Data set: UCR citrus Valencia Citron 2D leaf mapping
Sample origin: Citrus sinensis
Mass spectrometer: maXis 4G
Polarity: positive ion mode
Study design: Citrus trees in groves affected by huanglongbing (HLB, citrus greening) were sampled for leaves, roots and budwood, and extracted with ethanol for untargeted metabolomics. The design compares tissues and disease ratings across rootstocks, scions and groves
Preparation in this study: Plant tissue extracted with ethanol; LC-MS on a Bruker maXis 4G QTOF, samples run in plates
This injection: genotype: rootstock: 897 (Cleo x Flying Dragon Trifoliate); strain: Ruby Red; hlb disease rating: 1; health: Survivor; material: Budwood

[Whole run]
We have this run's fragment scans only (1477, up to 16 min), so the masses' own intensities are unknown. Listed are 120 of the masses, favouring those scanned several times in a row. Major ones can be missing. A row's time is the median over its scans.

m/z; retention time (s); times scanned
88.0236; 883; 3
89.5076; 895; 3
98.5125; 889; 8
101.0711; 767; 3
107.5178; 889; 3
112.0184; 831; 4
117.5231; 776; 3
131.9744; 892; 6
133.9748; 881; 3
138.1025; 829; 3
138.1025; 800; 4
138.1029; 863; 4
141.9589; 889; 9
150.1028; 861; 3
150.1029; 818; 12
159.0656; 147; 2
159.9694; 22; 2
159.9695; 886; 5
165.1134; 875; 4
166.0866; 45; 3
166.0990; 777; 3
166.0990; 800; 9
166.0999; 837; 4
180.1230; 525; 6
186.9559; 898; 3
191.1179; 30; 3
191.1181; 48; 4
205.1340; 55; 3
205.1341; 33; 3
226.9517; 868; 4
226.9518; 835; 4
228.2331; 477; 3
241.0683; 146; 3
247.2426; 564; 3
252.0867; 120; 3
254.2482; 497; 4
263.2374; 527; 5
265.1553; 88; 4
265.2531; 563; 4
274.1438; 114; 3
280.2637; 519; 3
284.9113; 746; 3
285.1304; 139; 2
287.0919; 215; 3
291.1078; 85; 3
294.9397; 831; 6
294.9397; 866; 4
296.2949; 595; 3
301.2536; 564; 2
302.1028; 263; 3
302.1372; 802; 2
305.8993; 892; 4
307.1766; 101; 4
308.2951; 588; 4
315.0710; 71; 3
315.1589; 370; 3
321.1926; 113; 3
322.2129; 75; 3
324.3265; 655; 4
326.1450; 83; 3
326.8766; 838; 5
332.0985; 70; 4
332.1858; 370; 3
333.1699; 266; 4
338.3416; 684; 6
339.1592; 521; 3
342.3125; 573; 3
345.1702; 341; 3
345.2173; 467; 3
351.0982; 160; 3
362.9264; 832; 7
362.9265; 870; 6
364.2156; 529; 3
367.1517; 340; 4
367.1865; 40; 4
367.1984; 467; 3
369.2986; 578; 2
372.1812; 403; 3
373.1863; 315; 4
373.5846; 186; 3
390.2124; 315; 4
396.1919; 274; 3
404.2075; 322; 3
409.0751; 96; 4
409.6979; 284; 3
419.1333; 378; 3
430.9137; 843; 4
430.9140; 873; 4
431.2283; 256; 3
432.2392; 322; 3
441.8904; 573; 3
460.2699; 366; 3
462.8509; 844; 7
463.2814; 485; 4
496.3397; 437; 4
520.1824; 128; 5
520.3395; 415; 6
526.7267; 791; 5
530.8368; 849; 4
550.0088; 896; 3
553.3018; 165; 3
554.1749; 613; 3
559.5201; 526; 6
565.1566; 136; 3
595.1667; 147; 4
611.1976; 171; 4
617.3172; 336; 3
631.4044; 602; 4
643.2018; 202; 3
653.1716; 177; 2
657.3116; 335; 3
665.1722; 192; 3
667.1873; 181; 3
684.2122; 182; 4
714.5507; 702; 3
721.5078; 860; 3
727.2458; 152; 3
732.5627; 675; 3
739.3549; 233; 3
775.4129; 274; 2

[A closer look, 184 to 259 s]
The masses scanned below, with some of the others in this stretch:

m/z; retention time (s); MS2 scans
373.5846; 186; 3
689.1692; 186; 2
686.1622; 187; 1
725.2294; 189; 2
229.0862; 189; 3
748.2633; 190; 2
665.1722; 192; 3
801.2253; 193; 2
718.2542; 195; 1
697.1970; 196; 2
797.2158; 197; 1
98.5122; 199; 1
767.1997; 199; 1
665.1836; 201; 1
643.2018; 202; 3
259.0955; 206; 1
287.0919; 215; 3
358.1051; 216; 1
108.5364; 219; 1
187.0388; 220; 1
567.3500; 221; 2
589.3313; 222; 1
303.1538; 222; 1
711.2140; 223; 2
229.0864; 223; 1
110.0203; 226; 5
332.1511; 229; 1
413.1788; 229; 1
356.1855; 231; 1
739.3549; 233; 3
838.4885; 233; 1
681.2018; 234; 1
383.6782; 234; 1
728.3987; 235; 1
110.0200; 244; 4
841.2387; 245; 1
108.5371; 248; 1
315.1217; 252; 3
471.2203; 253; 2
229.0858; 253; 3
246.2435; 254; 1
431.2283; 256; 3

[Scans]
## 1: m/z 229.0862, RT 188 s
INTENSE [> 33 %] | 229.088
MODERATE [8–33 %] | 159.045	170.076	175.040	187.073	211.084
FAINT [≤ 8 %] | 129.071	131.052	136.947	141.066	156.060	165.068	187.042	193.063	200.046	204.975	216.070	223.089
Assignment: Ion formula probably C14H13O3+.

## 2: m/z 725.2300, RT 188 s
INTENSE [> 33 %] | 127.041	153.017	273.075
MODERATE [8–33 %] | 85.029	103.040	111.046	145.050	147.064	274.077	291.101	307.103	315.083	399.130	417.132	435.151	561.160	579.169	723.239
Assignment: Likely Melitidin, CC1OC(OC2C(Oc3cc(O)c4c(c3)OC(c3ccc(O)cc3)CC4=O)OC(COC(=O)CC(C)(O)CC(=O)O)C(O)C2O)C(O)C(O)C1O or a close isomer (C33H40O18, [M+H]+). Class: Flavonoids.
Annotated peaks:
  m/z 85.029 C4H5O2+
  m/z 103.040 C4H7O3+
  m/z 145.050 C6H9O4+
  m/z 147.064 C6H11O4+
  m/z 153.017 C7H5O4+
  m/z 273.075 C15H13O5+
  m/z 291.101 C19H15O3+
  m/z 307.103 C12H19O9+
  m/z 399.130 C18H23O10+
  m/z 435.151 C18H27O12+
  m/z 561.160 C27H29O13+
  m/z 579.169 C27H31O14+
Ranked candidates for C33H40O18 [M+H]+:
  Melitidin, CC1OC(OC2C(Oc3cc(O)c4c(c3)OC(c3ccc(O)cc3)CC4=O)OC(COC(=O)CC(C)(O)CC(=O)O)C(O)C2O)C(O)C(O)C1O, p=46%
  CC1OC(OC2C(Oc3cc(O)c4c(c3)OC(c3ccc(O)cc3)CC4=O)OC(CO)C(OC(=O)CC(C)(O)CC(=O)O)C2O)C(O)C(O)C1O, p=4%
  not listed, p=50%

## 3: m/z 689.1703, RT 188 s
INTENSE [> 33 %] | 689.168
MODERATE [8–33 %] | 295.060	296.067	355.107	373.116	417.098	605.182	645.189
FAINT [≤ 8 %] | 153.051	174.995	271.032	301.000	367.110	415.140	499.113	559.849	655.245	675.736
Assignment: Ion formula probably C30H34NaO17+.
Annotated peaks:
  m/z 271.032 C7H11O11+
  m/z 373.116 C16H21O10+
  m/z 499.113 C21H23O14+
  m/z 689.168 C30H34NaO17+ precursor

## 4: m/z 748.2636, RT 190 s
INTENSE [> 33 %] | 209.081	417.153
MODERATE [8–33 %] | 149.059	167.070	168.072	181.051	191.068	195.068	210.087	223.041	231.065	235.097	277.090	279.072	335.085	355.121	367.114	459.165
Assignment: Ion formula probably C32H46NO19+. This scan alone may not settle the call.
Annotated peaks:
  m/z 149.059 C9H9O2+
  m/z 167.070 C9H11O3+
  m/z 181.051 C9H9O4+
  m/z 209.081 C11H13O4+
  m/z 231.065 C13H11O4+
  m/z 235.097 C13H15O4+
  m/z 277.090 C11H17O8+
  m/z 279.072 C10H15O9+
  m/z 355.121 C13H23O11+
  m/z 367.114 C28H15O+
  m/z 417.153 C22H25O8+
  m/z 459.165 C24H27O9+

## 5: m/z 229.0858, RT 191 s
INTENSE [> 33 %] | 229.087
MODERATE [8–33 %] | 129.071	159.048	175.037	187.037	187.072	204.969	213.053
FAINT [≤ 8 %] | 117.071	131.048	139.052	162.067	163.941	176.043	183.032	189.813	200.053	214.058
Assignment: Ion formula probably C14H13O3+.

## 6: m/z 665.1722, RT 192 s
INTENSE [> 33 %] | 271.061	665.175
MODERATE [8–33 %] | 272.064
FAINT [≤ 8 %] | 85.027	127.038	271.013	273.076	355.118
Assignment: Tentatively Apigenin 7-(6''-malonylneohesperidoside), CC1OC(OC2C(Oc3cc(O)c4c(=O)cc(-c5ccc(O)cc5)oc4c3)OC(COC(=O)CC(=O)O)C(O)C2O)C(O)C(O)C1O or a related isomer (C30H32O17, [M+H]+).
Annotated peaks:
  m/z 271.061 C15H11O5+
  m/z 273.076 C15H13O5+
  m/z 665.175 C30H33O17+ precursor
Ranked candidates for C30H32O17 [M+H]+:
  Apigenin 7-(6''-malonylneohesperidoside), CC1OC(OC2C(Oc3cc(O)c4c(=O)cc(-c5ccc(O)cc5)oc4c3)OC(COC(=O)CC(=O)O)C(O)C2O)C(O)C(O)C1O, p=29%
  not listed, p=71%

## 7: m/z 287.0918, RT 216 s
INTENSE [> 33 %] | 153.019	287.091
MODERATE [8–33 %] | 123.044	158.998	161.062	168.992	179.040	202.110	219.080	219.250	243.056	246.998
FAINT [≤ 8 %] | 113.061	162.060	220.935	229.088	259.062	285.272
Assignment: Tentatively isosakuranetin, COc1ccc(C2CC(=O)c3c(O)cc(O)cc3O2)cc1 or a related isomer (C16H14O5, [M+H]+). Class: Flavonoids.
Annotated peaks:
  m/z 113.061 C6H9O2+
  m/z 123.044 C7H7O2+
  m/z 153.019 C7H5O4+
  m/z 229.088 C14H13O3+ (loss of C2H2O2)
  m/z 259.062 C14H11O5+ (loss of C2H4)
  m/z 287.091 C16H15O5+ precursor
Ranked candidates for C16H14O5 [M+H]+:
  isosakuranetin, COc1ccc(C2CC(=O)c3c(O)cc(O)cc3O2)cc1, p=22%
  not listed, p=78%

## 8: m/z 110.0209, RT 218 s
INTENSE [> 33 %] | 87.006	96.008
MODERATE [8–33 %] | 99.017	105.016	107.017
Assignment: Reads as inorganic or metal-containing ion. This scan alone may not settle the call.

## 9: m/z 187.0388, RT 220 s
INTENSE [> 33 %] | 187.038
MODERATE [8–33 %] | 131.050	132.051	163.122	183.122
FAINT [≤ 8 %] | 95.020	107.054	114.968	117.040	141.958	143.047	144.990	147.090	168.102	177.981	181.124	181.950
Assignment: C11H7O3+; most likely C11H6O3 as [M+H]+. No structure assigned.

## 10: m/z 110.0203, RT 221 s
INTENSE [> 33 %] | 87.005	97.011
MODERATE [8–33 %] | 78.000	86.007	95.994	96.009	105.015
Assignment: Reads as inorganic or metal-containing ion. This scan alone may not settle the call.

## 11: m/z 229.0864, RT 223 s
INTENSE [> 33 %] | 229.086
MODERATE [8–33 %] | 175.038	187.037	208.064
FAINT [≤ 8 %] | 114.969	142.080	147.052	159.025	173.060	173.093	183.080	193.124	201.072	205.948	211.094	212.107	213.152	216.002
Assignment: Ion formula probably C14H13O3+.

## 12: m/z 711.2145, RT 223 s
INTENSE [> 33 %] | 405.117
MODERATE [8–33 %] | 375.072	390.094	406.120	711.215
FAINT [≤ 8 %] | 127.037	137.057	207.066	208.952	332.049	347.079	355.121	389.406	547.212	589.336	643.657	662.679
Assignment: Ion formula probably C32H39O18+. This scan alone may not settle the call.
Annotated peaks:
  m/z 207.066 C11H11O4+
  m/z 375.072 C18H15O9+
  m/z 405.117 C20H21O9+
  m/z 711.215 C32H39O18+ precursor

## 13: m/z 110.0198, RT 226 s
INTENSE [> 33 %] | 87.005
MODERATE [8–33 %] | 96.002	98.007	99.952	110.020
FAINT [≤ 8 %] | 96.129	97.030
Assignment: Reads as inorganic or metal-containing ion. This scan alone may not settle the call.

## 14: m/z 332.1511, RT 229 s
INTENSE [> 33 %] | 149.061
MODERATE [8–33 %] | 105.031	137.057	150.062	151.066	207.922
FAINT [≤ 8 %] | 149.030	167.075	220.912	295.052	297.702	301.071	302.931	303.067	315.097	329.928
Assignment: Ion formula probably C18H22NO5+. This scan alone may not settle the call.
Annotated peaks:
  m/z 149.061 C9H9O2+

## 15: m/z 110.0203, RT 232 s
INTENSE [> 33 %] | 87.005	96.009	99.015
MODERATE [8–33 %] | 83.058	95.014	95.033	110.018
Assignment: Reads as inorganic or metal-containing ion. This scan alone may not settle the call.

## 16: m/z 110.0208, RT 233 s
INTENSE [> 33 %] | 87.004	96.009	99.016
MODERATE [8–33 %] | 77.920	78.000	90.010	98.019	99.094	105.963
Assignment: Reads as inorganic or metal-containing ion.

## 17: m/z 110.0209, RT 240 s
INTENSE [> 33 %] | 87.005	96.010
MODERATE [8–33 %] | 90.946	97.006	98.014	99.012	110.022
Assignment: Reads as inorganic or metal-containing ion. This scan alone may not settle the call.

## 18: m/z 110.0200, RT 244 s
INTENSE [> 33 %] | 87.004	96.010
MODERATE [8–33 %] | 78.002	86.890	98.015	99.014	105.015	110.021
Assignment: Reads as inorganic or metal-containing ion. This scan alone may not settle the call.

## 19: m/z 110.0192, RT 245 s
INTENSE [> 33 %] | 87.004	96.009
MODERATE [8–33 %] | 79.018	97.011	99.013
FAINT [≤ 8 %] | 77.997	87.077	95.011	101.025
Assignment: Reads as inorganic or metal-containing ion.

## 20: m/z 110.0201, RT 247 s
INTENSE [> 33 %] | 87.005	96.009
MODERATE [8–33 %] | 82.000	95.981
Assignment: Reads as inorganic or metal-containing ion. This scan alone may not settle the call.

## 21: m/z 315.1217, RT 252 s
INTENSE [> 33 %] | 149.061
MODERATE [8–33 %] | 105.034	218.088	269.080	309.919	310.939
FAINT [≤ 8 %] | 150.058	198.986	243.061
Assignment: [M+H]+ of C18H18O5; best candidate, uncertain: Diethylene glycol dibenzoate, O=C(OCCOCCOC(=O)c1ccccc1)c1ccccc1. This scan alone may not settle the call.
Annotated peaks:
  m/z 105.034 C7H5O+
  m/z 149.061 C9H9O2+
  m/z 269.080 C16H13O4+ (loss of C2H6O)
Ranked candidates for C18H18O5 [M+H]+:
  Diethylene glycol dibenzoate, O=C(OCCOCCOC(=O)c1ccccc1)c1ccccc1, p=53%
  not listed, p=47%

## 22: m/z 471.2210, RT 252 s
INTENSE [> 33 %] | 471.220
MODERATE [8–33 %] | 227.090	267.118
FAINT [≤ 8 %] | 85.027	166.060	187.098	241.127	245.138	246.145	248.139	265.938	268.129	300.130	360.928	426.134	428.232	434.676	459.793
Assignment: Ion formula probably C21H36NaO10+. This scan alone may not settle the call.
Annotated peaks:
  m/z 187.098 C9H15O4+
  m/z 241.127 C9H21O7+
  m/z 471.220 C21H36NaO10+ precursor

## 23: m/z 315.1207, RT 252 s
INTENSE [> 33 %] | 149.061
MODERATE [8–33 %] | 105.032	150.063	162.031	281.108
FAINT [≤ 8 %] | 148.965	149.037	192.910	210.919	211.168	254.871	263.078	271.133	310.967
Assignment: [M+H]+ of C18H18O5; best candidate, uncertain: Diethylene glycol dibenzoate, O=C(OCCOCCOC(=O)c1ccccc1)c1ccccc1. This scan alone may not settle the call.
Annotated peaks:
  m/z 149.061 C9H9O2+
  m/z 271.133 C17H19O3+ (loss of CO2)
Ranked candidates for C18H18O5 [M+H]+:
  Diethylene glycol dibenzoate, O=C(OCCOCCOC(=O)c1ccccc1)c1ccccc1, p=53%
  not listed, p=47%

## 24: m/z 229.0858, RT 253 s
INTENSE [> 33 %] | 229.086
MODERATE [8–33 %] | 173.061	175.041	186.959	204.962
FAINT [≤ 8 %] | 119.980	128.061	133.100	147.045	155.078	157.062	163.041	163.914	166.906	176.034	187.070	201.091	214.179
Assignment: Ion formula probably C14H13O3+.

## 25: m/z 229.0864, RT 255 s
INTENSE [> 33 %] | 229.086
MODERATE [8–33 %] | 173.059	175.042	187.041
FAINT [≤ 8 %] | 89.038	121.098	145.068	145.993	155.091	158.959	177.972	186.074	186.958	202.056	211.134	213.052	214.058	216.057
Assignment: Ion formula probably C14H13O3+.

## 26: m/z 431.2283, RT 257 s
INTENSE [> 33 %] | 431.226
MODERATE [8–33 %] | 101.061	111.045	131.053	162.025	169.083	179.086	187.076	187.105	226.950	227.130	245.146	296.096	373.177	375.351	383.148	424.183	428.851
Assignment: Ion formula probably C21H35O9+. This scan alone may not settle the call.

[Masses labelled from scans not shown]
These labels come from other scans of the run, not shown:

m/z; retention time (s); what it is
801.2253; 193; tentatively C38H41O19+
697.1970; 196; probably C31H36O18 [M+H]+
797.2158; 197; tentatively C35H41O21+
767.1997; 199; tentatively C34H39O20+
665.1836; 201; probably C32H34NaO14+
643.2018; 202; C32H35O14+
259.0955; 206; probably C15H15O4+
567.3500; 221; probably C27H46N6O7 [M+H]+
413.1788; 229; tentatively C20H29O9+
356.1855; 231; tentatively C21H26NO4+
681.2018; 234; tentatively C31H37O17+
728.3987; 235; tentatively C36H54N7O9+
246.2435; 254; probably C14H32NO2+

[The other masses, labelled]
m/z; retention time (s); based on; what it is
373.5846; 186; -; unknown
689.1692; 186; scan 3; tentatively C30H34NaO17+
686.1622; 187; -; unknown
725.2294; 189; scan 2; likely Melitidin or an isomer, C33H40O18 [M+H]+
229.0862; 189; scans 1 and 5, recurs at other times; tentatively C14H13O3+ (perhaps background, or a peak's tail)
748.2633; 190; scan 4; tentatively C32H46NO19+
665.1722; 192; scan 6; tentatively Apigenin 7-(6''-malonylneohesperidoside) or an isomer, C30H32O17 [M+H]+
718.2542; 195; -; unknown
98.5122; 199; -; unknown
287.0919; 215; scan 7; tentatively isosakuranetin or an isomer, C16H14O5 [M+H]+
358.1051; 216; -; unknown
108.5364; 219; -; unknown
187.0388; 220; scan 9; probably C11H6O3 [M+H]+
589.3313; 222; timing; probably [M+Na]+ of the molecule that gives 567.3500 (C27H46N6O7)
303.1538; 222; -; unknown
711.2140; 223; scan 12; tentatively C32H39O18+
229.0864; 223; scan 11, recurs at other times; tentatively C14H13O3+ (perhaps background, or a peak's tail)
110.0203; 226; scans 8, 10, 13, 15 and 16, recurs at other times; probably an inorganic or metal-containing ion (perhaps background, or a peak's tail)
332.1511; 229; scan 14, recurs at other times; tentatively C18H22NO5+ (perhaps background, or a peak's tail)
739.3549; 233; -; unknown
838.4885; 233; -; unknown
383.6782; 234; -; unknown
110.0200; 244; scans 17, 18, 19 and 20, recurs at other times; probably an inorganic or metal-containing ion (perhaps background, or a peak's tail)
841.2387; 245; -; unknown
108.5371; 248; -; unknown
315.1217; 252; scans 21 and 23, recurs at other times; tentatively Diethylene glycol dibenzoate, C18H18O5 [M+H]+, usually a lab contaminant (perhaps background, or a peak's tail)
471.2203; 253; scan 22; tentatively C21H36NaO10+
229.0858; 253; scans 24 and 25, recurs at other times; tentatively C14H13O3+ (perhaps background, or a peak's tail)
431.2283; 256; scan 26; tentatively C21H35O9+

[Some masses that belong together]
- At 221 s, 2 masses probably come from one molecule, C27H46N6O7: 567.3500 [M+H]+ and 589.3313 [M+Na]+.